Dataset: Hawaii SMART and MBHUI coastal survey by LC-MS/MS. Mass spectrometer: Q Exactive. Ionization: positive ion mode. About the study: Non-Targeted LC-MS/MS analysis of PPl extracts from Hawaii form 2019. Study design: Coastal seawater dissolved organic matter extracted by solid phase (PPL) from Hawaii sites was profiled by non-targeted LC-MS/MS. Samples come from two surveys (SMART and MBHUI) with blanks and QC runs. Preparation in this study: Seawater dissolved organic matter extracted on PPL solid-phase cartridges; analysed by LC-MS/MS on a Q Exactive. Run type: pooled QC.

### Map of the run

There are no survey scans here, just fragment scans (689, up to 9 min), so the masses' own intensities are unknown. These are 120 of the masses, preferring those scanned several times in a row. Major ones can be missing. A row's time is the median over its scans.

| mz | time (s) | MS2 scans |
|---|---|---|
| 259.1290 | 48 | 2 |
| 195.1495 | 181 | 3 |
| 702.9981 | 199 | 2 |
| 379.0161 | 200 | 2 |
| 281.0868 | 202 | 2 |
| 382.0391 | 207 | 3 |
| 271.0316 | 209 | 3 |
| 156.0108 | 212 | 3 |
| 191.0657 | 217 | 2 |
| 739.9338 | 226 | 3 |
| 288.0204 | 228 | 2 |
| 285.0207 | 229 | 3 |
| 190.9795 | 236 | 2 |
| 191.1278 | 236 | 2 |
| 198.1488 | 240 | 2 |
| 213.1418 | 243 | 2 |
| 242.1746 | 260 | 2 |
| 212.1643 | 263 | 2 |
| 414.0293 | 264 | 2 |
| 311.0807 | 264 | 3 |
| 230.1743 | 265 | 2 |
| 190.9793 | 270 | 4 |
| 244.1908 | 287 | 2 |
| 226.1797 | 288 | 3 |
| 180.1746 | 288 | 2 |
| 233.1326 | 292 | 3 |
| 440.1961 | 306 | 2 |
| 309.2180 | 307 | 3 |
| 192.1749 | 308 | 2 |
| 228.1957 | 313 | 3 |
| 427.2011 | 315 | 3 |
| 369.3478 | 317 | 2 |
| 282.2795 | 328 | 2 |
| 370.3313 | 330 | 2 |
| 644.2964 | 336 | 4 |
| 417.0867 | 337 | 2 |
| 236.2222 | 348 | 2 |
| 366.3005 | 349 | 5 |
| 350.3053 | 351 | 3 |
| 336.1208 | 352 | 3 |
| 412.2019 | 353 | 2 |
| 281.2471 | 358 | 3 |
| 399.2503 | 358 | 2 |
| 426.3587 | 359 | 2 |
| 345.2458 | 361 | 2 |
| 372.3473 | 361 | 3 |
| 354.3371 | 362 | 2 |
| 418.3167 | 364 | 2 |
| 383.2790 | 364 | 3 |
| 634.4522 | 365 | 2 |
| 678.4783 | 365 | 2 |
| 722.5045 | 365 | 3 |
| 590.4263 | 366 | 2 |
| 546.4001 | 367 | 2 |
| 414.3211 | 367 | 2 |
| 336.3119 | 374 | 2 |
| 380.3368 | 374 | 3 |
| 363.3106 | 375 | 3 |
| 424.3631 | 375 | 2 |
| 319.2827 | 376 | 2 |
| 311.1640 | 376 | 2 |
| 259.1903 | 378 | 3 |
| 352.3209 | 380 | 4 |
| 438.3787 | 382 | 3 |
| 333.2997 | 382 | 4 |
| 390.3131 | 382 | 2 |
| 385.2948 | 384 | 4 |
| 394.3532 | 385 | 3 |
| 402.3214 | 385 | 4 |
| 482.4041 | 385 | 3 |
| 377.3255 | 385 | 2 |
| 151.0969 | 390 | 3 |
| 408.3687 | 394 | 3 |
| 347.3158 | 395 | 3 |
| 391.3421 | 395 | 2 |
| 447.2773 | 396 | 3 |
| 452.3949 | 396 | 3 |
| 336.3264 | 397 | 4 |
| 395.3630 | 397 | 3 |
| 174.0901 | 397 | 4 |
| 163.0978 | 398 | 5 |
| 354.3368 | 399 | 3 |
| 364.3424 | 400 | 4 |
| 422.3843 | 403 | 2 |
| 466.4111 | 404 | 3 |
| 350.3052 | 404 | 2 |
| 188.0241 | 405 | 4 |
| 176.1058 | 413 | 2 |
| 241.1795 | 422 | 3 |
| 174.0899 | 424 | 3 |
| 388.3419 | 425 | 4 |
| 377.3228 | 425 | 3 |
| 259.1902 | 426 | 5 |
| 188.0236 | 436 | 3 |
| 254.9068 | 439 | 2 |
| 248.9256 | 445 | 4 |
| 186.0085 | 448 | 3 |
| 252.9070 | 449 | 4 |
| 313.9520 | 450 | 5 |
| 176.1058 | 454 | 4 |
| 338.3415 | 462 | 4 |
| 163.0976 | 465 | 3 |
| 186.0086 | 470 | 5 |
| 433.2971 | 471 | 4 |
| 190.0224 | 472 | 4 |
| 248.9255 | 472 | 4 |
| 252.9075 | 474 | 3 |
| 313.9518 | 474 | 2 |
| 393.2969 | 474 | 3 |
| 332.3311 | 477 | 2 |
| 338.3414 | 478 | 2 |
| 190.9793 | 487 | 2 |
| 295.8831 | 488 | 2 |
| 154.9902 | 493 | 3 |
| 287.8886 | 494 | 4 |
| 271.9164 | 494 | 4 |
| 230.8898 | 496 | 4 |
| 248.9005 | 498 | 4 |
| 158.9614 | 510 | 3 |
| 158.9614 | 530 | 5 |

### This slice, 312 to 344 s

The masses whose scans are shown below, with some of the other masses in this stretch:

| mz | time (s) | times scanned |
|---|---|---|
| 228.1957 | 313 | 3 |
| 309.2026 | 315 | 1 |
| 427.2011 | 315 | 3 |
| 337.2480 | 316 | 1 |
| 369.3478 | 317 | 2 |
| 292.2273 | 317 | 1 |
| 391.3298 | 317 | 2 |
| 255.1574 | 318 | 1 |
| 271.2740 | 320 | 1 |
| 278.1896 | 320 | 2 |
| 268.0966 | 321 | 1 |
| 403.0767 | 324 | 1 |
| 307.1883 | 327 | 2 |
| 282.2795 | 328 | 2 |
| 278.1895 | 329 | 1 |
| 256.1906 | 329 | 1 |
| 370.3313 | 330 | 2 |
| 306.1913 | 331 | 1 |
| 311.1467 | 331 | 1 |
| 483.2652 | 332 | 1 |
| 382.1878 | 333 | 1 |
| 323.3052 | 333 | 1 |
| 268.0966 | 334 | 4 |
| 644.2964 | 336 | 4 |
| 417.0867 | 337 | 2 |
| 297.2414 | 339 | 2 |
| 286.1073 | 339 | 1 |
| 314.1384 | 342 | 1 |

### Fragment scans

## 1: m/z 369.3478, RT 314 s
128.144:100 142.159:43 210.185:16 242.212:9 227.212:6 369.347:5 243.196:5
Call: Ion formula probably C22H45N2O2+. Confidence 0.88.

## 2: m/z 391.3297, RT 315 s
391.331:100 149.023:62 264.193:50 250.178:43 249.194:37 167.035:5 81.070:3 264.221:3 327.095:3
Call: Ion formula probably C22H44N2NaO2+. Another ion of the same compound would help confirm this. Confidence 0.86.

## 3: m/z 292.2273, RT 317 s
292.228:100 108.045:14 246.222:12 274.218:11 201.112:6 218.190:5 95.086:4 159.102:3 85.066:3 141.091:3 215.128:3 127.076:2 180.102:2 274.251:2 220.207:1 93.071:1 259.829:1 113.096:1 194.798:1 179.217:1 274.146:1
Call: Composition C18H30NO2+; not identified further. Confidence 0.97.

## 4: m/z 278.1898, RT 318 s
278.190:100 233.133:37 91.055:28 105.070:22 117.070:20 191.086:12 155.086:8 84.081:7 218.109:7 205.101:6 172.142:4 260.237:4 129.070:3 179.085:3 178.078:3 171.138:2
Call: Composition C20H24N+; not identified further. Confidence 1.00. Class: Dibenzocycloheptenes.

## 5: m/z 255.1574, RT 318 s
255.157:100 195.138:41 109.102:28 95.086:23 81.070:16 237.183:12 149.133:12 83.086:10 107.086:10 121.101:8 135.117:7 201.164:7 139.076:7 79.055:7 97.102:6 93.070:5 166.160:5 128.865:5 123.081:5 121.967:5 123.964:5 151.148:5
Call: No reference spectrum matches. No confident formula. Precursor loses C2H4O2 to 195.138. By mass alone: 149.133 C11H17+, 135.117 C10H15+, 121.101 C9H13+, 107.086 C8H11+, 83.086 C6H11+.

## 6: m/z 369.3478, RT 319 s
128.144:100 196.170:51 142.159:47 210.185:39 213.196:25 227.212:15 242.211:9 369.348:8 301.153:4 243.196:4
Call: Ion formula probably C22H45N2O2+. Confidence 0.88.

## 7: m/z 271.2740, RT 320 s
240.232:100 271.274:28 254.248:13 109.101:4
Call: Tentatively N-[3-(methylamino)propyl]dodecanamide, CCCCCCCCCCCC(=O)NCCCNC or a related isomer (C16H34N2O, [M+H]+). Confidence 0.67.

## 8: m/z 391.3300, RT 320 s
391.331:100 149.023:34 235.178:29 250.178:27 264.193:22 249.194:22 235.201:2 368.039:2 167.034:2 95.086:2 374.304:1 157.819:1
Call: Ion formula probably C22H44N2NaO2+. Another ion of the same compound would help confirm this. Confidence 0.83.

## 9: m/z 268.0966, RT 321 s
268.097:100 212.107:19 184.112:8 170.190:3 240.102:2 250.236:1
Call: Composition C16H14NO3+; not identified further. Confidence 1.00.

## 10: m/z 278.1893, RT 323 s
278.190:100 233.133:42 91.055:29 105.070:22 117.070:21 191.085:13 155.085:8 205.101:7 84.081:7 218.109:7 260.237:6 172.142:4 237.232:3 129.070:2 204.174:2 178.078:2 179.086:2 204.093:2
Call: Composition C20H24N+; not identified further. Confidence 1.00.

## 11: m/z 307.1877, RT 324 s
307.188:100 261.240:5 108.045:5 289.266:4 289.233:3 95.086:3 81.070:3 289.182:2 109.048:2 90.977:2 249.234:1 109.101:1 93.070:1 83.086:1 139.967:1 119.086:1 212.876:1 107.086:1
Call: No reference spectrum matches. No confident formula. By mass alone: 109.101 C8H13+, 107.086 C8H11+, 95.086 C7H11+, 93.070 C7H9+, 81.070 C6H9+.

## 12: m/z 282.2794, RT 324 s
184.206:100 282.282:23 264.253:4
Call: Composition C18H36NO+; not identified further. Confidence 0.99.

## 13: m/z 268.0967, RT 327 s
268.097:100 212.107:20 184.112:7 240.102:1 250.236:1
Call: Composition C16H14NO3+; not identified further. Confidence 1.00.

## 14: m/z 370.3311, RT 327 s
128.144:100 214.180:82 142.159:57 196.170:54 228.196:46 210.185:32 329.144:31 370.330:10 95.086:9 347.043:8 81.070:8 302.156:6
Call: Ion C22H44NO3+, likely [M+H]+ of C22H43NO3; structure open. Confidence 0.73.

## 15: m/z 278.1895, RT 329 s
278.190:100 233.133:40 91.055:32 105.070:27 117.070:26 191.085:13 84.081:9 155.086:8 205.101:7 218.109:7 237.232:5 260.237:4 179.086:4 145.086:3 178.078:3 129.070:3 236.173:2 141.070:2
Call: Composition C20H24N+; not identified further. Confidence 1.00.

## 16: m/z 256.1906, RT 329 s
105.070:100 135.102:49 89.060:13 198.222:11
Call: Composition C14H26NO3+; not identified further. Confidence 1.00. Class: Benzene and substituted derivatives.

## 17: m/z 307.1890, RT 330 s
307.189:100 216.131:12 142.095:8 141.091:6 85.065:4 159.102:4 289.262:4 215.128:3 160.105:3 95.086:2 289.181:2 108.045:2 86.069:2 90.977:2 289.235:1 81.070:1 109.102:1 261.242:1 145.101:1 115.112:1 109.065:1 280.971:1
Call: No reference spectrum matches. No confident formula. By mass alone: 159.102 C8H15O3+, 141.091 C8H13O2+, 95.086 C7H11+, 85.065 C5H9O+, 81.070 C6H9+.

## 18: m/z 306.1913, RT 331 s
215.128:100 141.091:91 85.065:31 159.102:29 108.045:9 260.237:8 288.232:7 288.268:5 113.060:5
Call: Ion formula probably C14H28NO6+. Confidence 0.65.
Structure candidates for C14H24O6 [M+NH4]+, most likely first: 0.08 ascr#13, CC(CCCC=CC(=O)O)OC1OC(C)C(O)CC1O; 0.04 CCOC(=O)C=CCCCOC1OC(C)C(O)CC1O; 0.88 other

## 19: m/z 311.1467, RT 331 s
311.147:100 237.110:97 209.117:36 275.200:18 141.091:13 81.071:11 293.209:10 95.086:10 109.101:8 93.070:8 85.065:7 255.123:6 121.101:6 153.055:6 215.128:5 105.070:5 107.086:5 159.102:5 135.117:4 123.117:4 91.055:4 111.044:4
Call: Ion formula probably C14H24NaO6+. The call may need more than this one scan. Confidence 0.61.

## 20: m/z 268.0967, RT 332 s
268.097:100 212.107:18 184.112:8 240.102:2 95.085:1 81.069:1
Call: Composition C16H14NO3+; not identified further. Confidence 0.99. Class: Coumarins and derivatives.

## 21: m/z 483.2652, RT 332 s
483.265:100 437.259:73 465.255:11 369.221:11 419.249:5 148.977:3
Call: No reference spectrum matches. Ranked ion formulas (unconfirmed): C31H35N2O3+, score 0.47.

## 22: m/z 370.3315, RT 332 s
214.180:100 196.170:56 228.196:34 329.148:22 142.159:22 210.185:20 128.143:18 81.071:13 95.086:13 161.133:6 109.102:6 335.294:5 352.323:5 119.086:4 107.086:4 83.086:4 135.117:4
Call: Ion C22H44NO3+, likely [M+H]+ of C22H43NO3; structure open. Confidence 0.73.

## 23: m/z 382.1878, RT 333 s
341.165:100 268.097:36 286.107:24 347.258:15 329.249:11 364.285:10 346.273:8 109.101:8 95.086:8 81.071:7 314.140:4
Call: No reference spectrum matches. No confident formula. By mass alone: 109.101 C8H13+, 95.086 C7H11+.

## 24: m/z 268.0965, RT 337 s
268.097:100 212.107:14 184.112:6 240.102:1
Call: Composition C16H14NO3+; not identified further. Confidence 1.00.

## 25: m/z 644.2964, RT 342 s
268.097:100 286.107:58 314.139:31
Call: [2M+NH4]+ of C18H19NO4, probably Coumarin 314, CCOC(=O)c1cc2cc3c4c(c2oc1=O)CCCN4CCC3. Confidence 0.82. Class: Coumarins and derivatives. Another ion of the same compound would help confirm this.

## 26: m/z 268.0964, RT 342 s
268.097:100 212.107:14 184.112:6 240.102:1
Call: Composition C16H14NO3+; not identified further. Confidence 1.00.

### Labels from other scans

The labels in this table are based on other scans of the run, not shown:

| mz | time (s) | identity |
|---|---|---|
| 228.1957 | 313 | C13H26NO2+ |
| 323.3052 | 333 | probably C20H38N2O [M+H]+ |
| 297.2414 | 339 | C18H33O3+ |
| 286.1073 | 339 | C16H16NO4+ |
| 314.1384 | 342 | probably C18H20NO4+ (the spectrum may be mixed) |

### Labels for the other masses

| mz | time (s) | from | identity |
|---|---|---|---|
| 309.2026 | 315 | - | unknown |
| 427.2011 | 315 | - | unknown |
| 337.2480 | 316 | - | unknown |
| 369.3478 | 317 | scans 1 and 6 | tentatively C22H45N2O2+ |
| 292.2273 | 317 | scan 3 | C18H30NO2+ |
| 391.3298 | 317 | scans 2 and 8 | tentatively C22H44N2NaO2+ |
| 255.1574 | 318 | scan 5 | unknown |
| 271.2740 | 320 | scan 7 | tentatively N-[3-(methylamino)propyl]dodecanamide or an isomer, C16H34N2O [M+H]+, usually a lab contaminant |
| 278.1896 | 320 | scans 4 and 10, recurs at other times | C20H24N+ (perhaps background, or a peak's tail) |
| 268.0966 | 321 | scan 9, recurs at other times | C16H14NO3+ (perhaps background, or a peak's tail) |
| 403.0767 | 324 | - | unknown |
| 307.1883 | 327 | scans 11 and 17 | unknown |
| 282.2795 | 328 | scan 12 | C18H36NO+ |
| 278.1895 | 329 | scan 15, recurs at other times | C20H24N+ (perhaps background, or a peak's tail) |
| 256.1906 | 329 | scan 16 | C14H26NO3+ |
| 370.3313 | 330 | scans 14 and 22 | probably C22H43NO3 [M+H]+ |
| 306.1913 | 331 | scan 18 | tentatively C14H28NO6+ |
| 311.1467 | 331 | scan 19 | tentatively C14H24NaO6+ |
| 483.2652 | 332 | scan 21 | unknown |
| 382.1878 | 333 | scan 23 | unknown |
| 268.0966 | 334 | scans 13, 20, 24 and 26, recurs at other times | C16H14NO3+ (perhaps background, or a peak's tail) |
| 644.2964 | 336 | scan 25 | likely Coumarin 314, C18H19NO4 [2M+NH4]+, usually a lab contaminant |
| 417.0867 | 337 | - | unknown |